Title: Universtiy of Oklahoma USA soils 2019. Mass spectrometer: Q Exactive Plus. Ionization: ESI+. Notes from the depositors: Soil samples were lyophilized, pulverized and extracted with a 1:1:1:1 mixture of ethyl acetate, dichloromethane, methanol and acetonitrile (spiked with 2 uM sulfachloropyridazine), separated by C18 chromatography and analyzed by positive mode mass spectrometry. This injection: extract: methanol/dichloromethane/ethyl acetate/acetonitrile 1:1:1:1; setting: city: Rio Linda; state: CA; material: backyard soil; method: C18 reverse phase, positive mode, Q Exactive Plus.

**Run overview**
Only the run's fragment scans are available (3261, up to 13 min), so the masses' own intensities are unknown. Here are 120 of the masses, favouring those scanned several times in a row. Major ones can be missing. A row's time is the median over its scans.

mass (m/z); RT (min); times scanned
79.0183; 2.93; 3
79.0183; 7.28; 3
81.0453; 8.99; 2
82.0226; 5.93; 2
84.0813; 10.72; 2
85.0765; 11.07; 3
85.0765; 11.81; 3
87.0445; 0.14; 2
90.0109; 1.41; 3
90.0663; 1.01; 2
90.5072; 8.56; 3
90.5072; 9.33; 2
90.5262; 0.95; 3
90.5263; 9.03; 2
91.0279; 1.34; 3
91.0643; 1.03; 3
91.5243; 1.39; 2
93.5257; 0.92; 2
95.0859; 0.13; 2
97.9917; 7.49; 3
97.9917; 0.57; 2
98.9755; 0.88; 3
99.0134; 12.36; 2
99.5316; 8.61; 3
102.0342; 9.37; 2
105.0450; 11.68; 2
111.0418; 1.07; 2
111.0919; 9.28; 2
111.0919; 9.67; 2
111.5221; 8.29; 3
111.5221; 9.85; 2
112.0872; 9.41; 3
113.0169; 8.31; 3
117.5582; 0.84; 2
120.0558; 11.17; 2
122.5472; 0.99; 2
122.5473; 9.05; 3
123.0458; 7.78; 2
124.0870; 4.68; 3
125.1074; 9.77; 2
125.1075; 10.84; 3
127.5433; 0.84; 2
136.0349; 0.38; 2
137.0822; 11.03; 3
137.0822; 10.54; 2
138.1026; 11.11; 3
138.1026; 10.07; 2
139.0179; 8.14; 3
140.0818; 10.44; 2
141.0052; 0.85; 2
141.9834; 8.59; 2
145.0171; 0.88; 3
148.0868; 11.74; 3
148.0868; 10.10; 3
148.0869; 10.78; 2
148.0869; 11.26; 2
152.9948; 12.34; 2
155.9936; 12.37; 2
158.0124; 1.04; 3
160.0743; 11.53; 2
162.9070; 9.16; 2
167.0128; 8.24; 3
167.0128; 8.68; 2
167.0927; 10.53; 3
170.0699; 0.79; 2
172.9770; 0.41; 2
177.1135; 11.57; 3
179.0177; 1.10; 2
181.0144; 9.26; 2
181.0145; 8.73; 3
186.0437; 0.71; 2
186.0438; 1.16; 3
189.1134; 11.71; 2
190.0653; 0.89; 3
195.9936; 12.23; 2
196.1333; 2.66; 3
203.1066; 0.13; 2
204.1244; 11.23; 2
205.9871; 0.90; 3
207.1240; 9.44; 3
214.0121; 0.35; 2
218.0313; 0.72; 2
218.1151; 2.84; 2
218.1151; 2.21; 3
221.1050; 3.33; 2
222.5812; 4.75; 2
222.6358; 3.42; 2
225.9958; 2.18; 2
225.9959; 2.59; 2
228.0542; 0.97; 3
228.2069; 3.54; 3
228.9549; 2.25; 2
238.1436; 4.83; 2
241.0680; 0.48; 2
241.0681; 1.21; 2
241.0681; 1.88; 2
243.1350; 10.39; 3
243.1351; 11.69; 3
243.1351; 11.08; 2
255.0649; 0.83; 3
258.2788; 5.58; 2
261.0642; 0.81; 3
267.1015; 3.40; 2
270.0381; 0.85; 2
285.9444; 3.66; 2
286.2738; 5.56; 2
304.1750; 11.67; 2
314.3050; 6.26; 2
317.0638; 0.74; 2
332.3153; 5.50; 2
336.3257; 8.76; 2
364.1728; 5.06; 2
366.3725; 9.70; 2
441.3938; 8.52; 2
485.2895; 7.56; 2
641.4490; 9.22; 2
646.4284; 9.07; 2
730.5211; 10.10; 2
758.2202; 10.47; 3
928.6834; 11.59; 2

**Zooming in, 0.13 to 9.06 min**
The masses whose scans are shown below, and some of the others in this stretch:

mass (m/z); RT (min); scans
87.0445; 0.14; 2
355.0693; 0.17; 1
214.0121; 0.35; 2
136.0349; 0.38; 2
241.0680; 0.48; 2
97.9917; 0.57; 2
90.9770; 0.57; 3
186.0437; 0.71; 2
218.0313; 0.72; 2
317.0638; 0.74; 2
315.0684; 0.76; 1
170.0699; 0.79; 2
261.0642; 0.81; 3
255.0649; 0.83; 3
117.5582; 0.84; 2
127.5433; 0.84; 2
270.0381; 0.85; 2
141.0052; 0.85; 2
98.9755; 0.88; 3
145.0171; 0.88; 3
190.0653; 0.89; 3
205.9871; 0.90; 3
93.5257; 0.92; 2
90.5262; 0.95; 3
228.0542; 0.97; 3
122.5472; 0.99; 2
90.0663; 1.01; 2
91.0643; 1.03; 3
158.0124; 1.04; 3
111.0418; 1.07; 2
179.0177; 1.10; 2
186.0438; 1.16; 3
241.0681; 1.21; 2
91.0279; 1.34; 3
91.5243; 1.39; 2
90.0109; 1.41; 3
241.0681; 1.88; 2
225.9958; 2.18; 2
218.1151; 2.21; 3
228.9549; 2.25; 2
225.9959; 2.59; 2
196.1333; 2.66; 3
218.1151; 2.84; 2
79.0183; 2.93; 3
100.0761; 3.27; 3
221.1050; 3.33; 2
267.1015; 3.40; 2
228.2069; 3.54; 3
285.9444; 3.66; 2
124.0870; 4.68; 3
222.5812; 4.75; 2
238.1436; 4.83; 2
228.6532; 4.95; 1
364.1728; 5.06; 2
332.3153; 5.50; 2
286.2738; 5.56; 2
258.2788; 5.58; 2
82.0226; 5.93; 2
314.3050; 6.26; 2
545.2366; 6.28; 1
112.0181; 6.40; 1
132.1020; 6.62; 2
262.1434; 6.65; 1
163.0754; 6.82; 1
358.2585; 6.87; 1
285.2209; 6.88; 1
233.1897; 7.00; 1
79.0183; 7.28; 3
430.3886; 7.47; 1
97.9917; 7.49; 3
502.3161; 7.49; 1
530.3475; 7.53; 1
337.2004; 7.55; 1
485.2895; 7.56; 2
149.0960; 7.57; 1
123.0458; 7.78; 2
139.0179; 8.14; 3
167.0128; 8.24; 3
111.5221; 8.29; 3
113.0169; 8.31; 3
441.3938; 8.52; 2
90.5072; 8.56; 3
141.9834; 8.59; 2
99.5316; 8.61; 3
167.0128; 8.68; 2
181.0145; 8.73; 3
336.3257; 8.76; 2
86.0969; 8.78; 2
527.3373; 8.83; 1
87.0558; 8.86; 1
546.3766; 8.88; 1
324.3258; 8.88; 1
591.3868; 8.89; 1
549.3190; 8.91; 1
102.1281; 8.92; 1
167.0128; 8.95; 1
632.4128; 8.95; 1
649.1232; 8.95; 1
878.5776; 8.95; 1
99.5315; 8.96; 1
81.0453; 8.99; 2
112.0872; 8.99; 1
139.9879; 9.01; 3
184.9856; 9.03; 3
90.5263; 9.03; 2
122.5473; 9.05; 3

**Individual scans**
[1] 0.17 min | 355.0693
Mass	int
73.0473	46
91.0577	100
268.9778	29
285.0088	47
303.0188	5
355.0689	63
Reads as siloxane background ion. (p = 0.95)

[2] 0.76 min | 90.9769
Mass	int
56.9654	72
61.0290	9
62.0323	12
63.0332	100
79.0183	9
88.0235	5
Unknown.

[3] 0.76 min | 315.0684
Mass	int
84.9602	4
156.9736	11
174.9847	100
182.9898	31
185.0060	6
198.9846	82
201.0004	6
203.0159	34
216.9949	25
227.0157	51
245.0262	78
Probably not a sample metabolite as such: iron adduct ion, FeC16H19O3+. (p = 0.64)

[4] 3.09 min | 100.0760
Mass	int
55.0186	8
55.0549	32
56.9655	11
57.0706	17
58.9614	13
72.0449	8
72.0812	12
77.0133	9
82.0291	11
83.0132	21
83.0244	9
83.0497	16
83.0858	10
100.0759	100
Ion C5H10NO+, likely [M+H]+ of C5H9NO; structure open. (p = 0.71).
Peaks: 55.0186 C3H3O+ (loss of C2H7N); 55.0549 C4H7+ (loss of CH3NO); 57.0706 C4H9+ (loss of HNCO); 72.0449 C3H6NO+ (loss of C2H4); 72.0812 C4H10N+ (loss of CO); 83.0497 C5H7O+ (loss of NH3); 100.0759 C5H10NO+ (precursor)

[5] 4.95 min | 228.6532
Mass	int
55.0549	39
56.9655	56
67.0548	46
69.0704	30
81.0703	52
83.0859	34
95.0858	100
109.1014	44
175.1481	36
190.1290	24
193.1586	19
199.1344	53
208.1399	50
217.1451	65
No annotation.

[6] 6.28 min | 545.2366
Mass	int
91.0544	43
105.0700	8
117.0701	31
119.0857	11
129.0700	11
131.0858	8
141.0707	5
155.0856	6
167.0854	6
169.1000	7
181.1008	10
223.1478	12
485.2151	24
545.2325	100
Ranked ion formulas (unconfirmed): C27H38NaO10+ 0.38; C29H37O10+ 0.34. Neutral losses: C2H4O2 to 485.2151. By mass alone: 155.0856 C12H11+, 141.0707 C11H9+, 131.0858 C10H11+, 129.0700 C10H9+, 119.0857 C9H11+, 117.0701 C9H9+, 105.0700 C8H9+, 91.0544 C7H7+.

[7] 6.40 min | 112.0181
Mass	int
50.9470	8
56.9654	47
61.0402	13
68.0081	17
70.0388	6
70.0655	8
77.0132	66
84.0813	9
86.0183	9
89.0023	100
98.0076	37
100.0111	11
No annotation.

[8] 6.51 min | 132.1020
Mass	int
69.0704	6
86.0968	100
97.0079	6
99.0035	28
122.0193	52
Ion C6H14NO2+, likely [M+H]+ of C6H13NO2; structure open. (p = 0.99). Class: Carboxylic acids and derivatives.
Peaks: 69.0704 C5H9+ (loss of CH5NO2); 86.0968 C5H12N+ (loss of CH2O2)
Candidates for C6H13NO2 [M+H]+, with the chance of each: Leucine, CC(C)CC(N)C(=O)O (0.30); Isoleucine, CCC(C)C(N)C(=O)O (0.13); Norleucine, CCCCC(N)C(=O)O (0.03); none of these (0.54)

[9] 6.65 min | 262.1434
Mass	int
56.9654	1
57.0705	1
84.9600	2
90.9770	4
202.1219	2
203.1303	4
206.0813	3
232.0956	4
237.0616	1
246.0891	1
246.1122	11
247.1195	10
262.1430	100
Ion C15H20NO3+, likely [M+H]+ of C15H19NO3; structure open. (p = 0.95). Class: Benzoxazoles.
Peaks: 57.0705 C4H9+; 202.1219 C13H16NO+ (loss of C2H4O2); 203.1303 C13H17NO+•; 206.0813 C11H12NO3+ (loss of C4H8); 246.1122 C14H16NO3+ (loss of CH4); 247.1195 C14H17NO3+•; 262.1430 C15H20NO3+ (precursor)

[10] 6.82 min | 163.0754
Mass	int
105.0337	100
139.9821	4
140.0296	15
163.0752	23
Ion formula C10H11O2+; adduct and structure open. (p = 0.94).
Peaks: 105.0337 C7H5O+ (loss of C3H6O); 163.0752 C10H11O2+ (precursor)
Candidates, with the chance of each: 3-hydroxypropyl benzoate, O=C(OCCCO)c1ccccc1 as [M+H-H2O]+ (0.05); Benzoylacetone, CC(=O)CC(=O)c1ccccc1 as [M+H]+ (0.05); Allyl benzoate, C=CCOC(=O)c1ccccc1 as [M+H]+ (0.04); none of these (0.86)

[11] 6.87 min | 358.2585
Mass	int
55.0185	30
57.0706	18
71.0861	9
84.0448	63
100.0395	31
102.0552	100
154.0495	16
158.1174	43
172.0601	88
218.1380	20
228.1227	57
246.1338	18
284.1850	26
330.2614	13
Ion C19H36NO5+, likely [M+H]+ of C19H35NO5; structure open. (p = 0.92). Class: Carboxylic acids and derivatives.
Peaks: 55.0185 C3H3O+; 57.0706 C4H9+; 71.0861 C5H11+; 84.0448 C4H6NO+; 100.0395 C4H6NO2+; 102.0552 C4H8NO2+; 154.0495 C7H8NO3+; 158.1174 C8H16NO2+; 172.0601 C7H10NO4+; 218.1380 C10H20NO4+; 228.1227 C11H18NO4+; 246.1338 C11H20NO5+; 284.1850 C15H26NO4+ (loss of C4H10O)

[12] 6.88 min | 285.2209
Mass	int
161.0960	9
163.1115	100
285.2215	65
Ion formula C20H29O+; adduct and structure open. (p = 0.94).
Peaks: 161.0960 C11H13O+; 163.1115 C11H15O+; 285.2215 C20H29O+ (precursor)

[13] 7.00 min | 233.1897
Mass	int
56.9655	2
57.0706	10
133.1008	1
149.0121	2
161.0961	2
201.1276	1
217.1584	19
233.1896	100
Ion formula C16H25O+; adduct and structure open. (p = 0.99).
Peaks: 57.0706 C4H9+; 133.1008 C10H13+; 161.0961 C11H13O+ (loss of C5H12); 217.1584 C15H21O+ (loss of CH4); 233.1896 C16H25O+ (precursor)

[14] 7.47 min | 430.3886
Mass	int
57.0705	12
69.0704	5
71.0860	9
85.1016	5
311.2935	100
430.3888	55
Ion formula C25H52NO4+; adduct and structure open. (p = 0.93). Class: Fatty Acyls.
Peaks: 57.0705 C4H9+; 69.0704 C5H9+; 71.0860 C5H11+; 85.1016 C6H13+; 311.2935 C20H39O2+; 430.3888 C25H52NO4+ (precursor)

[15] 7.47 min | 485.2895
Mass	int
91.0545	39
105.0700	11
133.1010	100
Level 3: C29H40O6 | [M+H]+ | O1C(c2ccc(CCC)cc2)OC2C(CCC)OC(c3ccc(CCC)cc3)OC2C1C(O)CO or isomer. (Benzene and substituted derivatives).
Peaks: 91.0545 C7H7+; 105.0700 C8H9+; 133.1010 C10H13+

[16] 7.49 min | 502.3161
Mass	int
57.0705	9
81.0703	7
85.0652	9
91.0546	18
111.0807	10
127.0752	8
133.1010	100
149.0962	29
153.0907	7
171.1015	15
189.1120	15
Appears at about the same time as scan 15, and the two masses fit one molecule, C29H40O6, as [M+H]+ there and [M+NH4]+ here. Level 3: C29H40O6 | [M+NH4]+ | CCCc1ccc(C2OC(C(O)CO)C3OC(c4ccc(CCC)cc4)OC(CCC)C3O2)cc1 or isomer. (Benzene and substituted derivatives).
Peaks: 85.0652 C5H9O+; 91.0546 C7H7+; 133.1010 C10H13+; 149.0962 C10H13O+; 153.0907 C9H13O2+; 171.1015 C9H15O3+; 189.1120 C9H17O4+

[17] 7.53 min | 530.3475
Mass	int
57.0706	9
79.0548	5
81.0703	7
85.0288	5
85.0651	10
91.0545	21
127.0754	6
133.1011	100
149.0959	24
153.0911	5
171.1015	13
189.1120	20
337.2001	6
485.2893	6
Ion C31H48NO6+, likely [M+NH4]+ of C31H44O6; structure open. (p = 0.90). Class: Benzene and substituted derivatives.
Peaks: 57.0706 C4H9+; 79.0548 C6H7+; 81.0703 C6H9+; 85.0288 C4H5O2+; 85.0651 C5H9O+; 91.0545 C7H7+; 127.0754 C7H11O2+; 133.1011 C10H13+; 149.0959 C10H13O+; 153.0911 C9H13O2+; 171.1015 C9H15O3+; 189.1120 C9H17O4+; 337.2001 C19H29O5+; 485.2893 C29H41O6+ (loss of C2H7N)

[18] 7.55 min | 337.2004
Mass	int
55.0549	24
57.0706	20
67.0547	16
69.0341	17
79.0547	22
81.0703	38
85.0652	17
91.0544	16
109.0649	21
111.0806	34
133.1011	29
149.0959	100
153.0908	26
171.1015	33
Ion C19H29O5+, likely [M+H]+ of C19H28O5; structure open. (p = 0.93).
Peaks: 55.0549 C4H7+; 57.0706 C4H9+; 67.0547 C5H7+; 69.0341 C4H5O+; 79.0547 C6H7+; 81.0703 C6H9+; 85.0652 C5H9O+; 91.0544 C7H7+; 109.0649 C7H9O+; 111.0806 C7H11O+; 133.1011 C10H13+; 149.0959 C10H13O+; 153.0908 C9H13O2+; 171.1015 C9H15O3+

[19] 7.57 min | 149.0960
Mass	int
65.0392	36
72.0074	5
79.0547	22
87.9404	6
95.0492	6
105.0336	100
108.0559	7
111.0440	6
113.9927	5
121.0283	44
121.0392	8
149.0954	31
Ion formula C10H13O+; adduct and structure open. (p = 1.00).
Peaks: 65.0392 C5H5+ (loss of C5H8O); 79.0547 C6H7+ (loss of C4H6O); 95.0492 C6H7O+ (loss of C4H6); 105.0336 C7H5O+ (loss of C3H8); 149.0954 C10H13O+ (precursor)
Candidates for C10H12O [M+H]+, with the chance of each: Cuminaldehyde, CC(C)c1ccc(C=O)cc1 (0.25); Butyrophenone, CCCC(=O)c1ccccc1 (0.05); none of these (0.70)

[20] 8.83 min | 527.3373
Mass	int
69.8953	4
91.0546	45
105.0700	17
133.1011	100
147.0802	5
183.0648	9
Best ion formula, uncertain: C32H47O6+. (p = 0.78).
Peaks: 91.0546 C7H7+; 105.0700 C8H9+; 133.1011 C10H13+; 147.0802 C10H11O+; 183.0648 C9H11O4+

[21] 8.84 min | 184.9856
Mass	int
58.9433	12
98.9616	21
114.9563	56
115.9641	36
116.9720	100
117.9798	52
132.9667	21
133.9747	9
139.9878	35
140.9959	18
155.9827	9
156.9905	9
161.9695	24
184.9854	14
Reads as inorganic or metal-containing ion. (p = 0.80)

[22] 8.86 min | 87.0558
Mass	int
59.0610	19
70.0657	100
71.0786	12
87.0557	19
Ion formula C3H7N2O+; adduct and structure open. This scan alone may not settle the call.

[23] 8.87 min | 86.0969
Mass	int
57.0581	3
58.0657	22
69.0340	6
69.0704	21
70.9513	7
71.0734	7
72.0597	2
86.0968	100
Ion C5H12N+, likely [M+H]+ of C5H11N; structure open. (p = 0.76).
Peaks: 58.0657 C3H8N+ (loss of C2H4); 69.0704 C5H9+ (loss of NH3); 86.0968 C5H12N+ (precursor)
Candidates for C5H11N [M+H]+, with the chance of each: 2-ethyl-3-methylaziridine, CCC1NC1C (0.18); 2-ethyl-2-methylaziridine, CCC1(C)CN1 (0.13); Piperidine, C1CCNCC1 (0.12); 3-methylbut-3-en-2-amine, C=C(C)C(C)N (0.09); 3-methylbut-1-en-1-amine, CC(C)C=CN (0.08); none of these (0.40)

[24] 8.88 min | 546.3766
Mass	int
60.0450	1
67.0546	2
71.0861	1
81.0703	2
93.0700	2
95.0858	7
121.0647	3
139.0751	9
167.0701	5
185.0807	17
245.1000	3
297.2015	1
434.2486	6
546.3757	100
By mass alone: 95.0858 C7H11+, 93.0700 C7H9+, 81.0703 C6H9+, 71.0861 C5H11+, 67.0546 C5H7+, 60.0450 C2H6NO+.

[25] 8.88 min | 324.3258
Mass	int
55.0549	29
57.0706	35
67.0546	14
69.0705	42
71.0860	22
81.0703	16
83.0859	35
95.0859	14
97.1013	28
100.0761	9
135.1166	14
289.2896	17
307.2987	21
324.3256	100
Likely the lipid FA 21:1 amide (C21H41NO, [M+H]+). (p = 0.74).
Peaks: 55.0549 C4H7+; 57.0706 C4H9+; 67.0546 C5H7+; 69.0705 C5H9+; 71.0860 C5H11+; 81.0703 C6H9+; 83.0859 C6H11+; 95.0859 C7H11+; 97.1013 C7H13+; 100.0761 C5H10NO+; 135.1166 C10H15+; 289.2896 C21H37+ (loss of H2O + NH3); 307.2987 C21H39O+ (loss of NH3); 324.3256 C21H42NO+ (precursor)

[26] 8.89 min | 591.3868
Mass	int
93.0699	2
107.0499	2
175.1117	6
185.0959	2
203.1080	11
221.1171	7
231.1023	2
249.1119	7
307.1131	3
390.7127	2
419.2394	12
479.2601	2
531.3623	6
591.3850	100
Ion C32H56NaO8+, likely [M+Na]+ of C32H56O8; structure open. (p = 0.80).
Peaks: 93.0699 C7H9+; 107.0499 C7H7O+; 175.1117 C12H15O+; 185.0959 C13H13O+; 203.1080 C13H15O2+; 221.1171 C13H17O3+; 231.1023 C14H15O3+; 249.1119 C14H17O4+; 419.2394 C22H36NaO6+; 479.2601 C24H40NaO8+; 591.3850 C32H56NaO8+ (precursor)

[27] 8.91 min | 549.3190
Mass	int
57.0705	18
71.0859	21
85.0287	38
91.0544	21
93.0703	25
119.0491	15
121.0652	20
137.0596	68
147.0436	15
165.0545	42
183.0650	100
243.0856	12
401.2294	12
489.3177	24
Ranked ion formulas (unconfirmed): C27H50O9P+ 0.29; C26H49N2O8S+ 0.13. By mass alone: 121.0652 C8H9O+, 93.0703 C7H9+, 91.0544 C7H7+, 85.0287 C4H5O2+, 71.0859 C5H11+, 57.0705 C4H9+.

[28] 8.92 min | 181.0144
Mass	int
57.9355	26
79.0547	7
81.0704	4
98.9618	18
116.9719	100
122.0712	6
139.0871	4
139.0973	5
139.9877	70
Reads as inorganic or metal-containing ion. (p = 0.80)

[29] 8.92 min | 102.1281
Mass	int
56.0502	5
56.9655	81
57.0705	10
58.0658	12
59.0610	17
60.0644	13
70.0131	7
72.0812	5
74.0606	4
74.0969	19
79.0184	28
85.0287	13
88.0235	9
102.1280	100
Best ion formula, uncertain: C6H16N+.

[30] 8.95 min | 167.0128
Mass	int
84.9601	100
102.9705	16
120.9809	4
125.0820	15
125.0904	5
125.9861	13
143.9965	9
Reads as inorganic or metal-containing ion. (p = 0.80)

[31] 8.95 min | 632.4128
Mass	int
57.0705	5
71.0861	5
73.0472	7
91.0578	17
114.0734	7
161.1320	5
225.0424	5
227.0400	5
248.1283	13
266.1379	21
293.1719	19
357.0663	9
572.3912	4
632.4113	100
Best ion formula, uncertain: C34H59NNaO8+. This ion alone may not settle the call. (p = 0.79).
Peaks: 57.0705 C4H9+; 71.0861 C5H11+; 161.1320 C12H17+; 225.0424 C13H7NO3+•; 248.1283 C14H18NO3+; 293.1719 C15H26NaO4+; 572.3912 C32H55NNaO6+ (loss of C2H4O2); 632.4113 C34H59NNaO8+ (precursor)

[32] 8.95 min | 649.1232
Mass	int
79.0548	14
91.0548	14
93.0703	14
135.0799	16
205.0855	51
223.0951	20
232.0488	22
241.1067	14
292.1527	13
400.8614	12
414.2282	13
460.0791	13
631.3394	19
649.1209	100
By mass alone: 93.0703 C7H9+, 91.0548 C7H7+, 79.0548 C6H7+.

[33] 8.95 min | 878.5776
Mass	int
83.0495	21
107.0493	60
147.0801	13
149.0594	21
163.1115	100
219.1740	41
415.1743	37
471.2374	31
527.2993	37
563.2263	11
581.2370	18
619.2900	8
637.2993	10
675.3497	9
Ion C52H80NO10+, likely [M+NH4]+ of C52H76O10; structure open. (p = 0.76). Class: Benzene and substituted derivatives.
Peaks: 83.0495 C5H7O+; 107.0493 C7H7O+; 147.0801 C10H11O+; 149.0594 C9H9O2+; 163.1115 C11H15O+; 219.1740 C15H23O+; 415.1743 C23H27O7+; 471.2374 C27H35O7+; 527.2993 C31H43O7+; 581.2370 C32H37O10+; 637.2993 C36H45O10+

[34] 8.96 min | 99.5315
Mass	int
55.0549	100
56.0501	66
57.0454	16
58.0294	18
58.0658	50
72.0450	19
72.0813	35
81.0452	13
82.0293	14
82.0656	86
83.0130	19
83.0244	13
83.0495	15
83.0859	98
Not annotated.

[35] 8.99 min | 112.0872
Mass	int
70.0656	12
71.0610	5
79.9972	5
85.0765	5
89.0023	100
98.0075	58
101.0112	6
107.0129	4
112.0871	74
Ion C5H10N3+, likely [M+H]+ of C5H9N3; structure open. Much of the strong signal is not assigned to this ion.

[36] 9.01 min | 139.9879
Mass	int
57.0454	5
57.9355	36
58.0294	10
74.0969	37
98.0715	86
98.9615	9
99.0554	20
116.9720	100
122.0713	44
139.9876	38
No confident match or formula.

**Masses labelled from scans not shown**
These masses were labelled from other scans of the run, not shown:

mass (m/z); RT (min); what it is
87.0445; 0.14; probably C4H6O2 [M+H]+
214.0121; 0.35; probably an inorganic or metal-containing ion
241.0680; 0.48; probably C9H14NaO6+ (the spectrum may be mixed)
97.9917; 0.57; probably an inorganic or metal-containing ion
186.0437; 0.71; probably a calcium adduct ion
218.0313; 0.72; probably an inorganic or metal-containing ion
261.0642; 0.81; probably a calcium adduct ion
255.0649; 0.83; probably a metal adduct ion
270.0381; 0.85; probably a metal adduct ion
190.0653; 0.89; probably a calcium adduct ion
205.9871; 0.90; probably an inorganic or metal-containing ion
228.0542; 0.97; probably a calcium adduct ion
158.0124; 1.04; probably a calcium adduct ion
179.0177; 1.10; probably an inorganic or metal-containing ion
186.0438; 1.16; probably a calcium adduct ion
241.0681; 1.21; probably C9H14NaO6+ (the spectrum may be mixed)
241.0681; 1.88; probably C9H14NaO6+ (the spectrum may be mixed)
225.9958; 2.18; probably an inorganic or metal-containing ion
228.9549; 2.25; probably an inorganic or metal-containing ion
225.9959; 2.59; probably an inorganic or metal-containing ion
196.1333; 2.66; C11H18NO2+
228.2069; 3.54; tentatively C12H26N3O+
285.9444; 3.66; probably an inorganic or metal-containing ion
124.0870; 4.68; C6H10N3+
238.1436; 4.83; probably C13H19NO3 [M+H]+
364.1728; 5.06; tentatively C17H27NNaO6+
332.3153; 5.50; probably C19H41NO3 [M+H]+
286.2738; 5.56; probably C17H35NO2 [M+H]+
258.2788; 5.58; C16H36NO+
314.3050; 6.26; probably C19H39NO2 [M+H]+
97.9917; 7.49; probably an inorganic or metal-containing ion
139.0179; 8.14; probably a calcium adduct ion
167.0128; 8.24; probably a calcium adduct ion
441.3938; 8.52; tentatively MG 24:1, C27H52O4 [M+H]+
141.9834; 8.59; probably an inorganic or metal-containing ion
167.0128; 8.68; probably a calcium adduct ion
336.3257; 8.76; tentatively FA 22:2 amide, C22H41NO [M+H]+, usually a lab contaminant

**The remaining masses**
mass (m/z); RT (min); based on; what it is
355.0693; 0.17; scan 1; probably a siloxane background ion
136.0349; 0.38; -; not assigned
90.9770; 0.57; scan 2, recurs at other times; not assigned (perhaps background, or a peak's tail)
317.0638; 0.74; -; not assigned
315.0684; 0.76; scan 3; probably an iron adduct ion
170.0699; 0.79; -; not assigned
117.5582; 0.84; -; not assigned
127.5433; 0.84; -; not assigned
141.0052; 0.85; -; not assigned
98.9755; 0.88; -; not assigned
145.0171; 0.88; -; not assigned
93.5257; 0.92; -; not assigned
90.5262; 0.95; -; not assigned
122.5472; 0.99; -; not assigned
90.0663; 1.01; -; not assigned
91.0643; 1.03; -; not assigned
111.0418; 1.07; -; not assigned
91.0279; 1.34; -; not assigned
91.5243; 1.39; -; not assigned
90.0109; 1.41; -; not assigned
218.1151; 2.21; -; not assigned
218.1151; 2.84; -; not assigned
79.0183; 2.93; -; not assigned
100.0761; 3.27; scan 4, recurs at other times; probably C5H9NO [M+H]+ (perhaps background, or a peak's tail)
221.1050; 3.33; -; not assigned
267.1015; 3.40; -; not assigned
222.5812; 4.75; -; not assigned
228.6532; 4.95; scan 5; not assigned
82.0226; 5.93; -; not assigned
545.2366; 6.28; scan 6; not assigned
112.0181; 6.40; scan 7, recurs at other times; not assigned (perhaps background, or a peak's tail)
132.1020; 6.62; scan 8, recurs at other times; probably C6H13NO2 [M+H]+ (perhaps background, or a peak's tail)
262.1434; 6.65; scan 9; probably C15H19NO3 [M+H]+
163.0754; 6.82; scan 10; C10H11O2+
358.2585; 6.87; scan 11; probably C19H35NO5 [M+H]+
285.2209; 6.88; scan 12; C20H29O+
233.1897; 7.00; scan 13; C16H25O+
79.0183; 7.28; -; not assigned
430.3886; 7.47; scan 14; C25H52NO4+
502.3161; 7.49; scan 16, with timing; probably [M+NH4]+ of the molecule that gives 485.2895 (C29H40O6)
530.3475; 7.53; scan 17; probably C31H44O6 [M+NH4]+
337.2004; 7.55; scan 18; probably C19H28O5 [M+H]+
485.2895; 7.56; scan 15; tentatively CCCc1ccc(C2OC(C(O)CO)C3OC(c4ccc(CCC)cc4)OC(CCC)C3O2)cc1 or an isomer, C29H40O6 [M+H]+
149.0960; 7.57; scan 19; C10H13O+
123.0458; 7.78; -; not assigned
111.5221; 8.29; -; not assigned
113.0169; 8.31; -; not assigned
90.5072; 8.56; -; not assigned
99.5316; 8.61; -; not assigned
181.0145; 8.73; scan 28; probably an inorganic or metal-containing ion
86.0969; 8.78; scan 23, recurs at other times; probably C5H11N [M+H]+ (perhaps background, or a peak's tail)
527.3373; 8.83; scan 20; tentatively C32H47O6+
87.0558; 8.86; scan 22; probably C3H7N2O+
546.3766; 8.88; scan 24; not assigned
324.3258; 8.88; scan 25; likely FA 21:1 amide, C21H41NO [M+H]+
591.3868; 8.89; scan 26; probably C32H56O8 [M+Na]+
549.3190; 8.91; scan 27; not assigned
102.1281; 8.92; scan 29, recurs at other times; tentatively C6H16N+ (perhaps background, or a peak's tail)
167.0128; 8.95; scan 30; probably an inorganic or metal-containing ion
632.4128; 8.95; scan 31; tentatively C34H59NNaO8+
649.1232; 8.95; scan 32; not assigned
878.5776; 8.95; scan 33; probably C52H76O10 [M+NH4]+
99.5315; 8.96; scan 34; not assigned
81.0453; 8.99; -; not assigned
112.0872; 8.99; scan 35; probably C5H9N3 [M+H]+ (the spectrum may be mixed)
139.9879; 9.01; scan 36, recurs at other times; not assigned (perhaps background, or a peak's tail)
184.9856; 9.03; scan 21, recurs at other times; probably an inorganic or metal-containing ion (perhaps background, or a peak's tail)
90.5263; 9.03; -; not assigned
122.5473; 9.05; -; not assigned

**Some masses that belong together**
- At 7.56 min, 2 masses probably come from one molecule, tentatively CCCc1ccc(C2OC(C(O)CO)C3OC(c4ccc(CCC)cc4)OC(CCC)C3O2)cc1 or an isomer (C29H40O6): 485.2895 [M+H]+ and 502.3161 [M+NH4]+.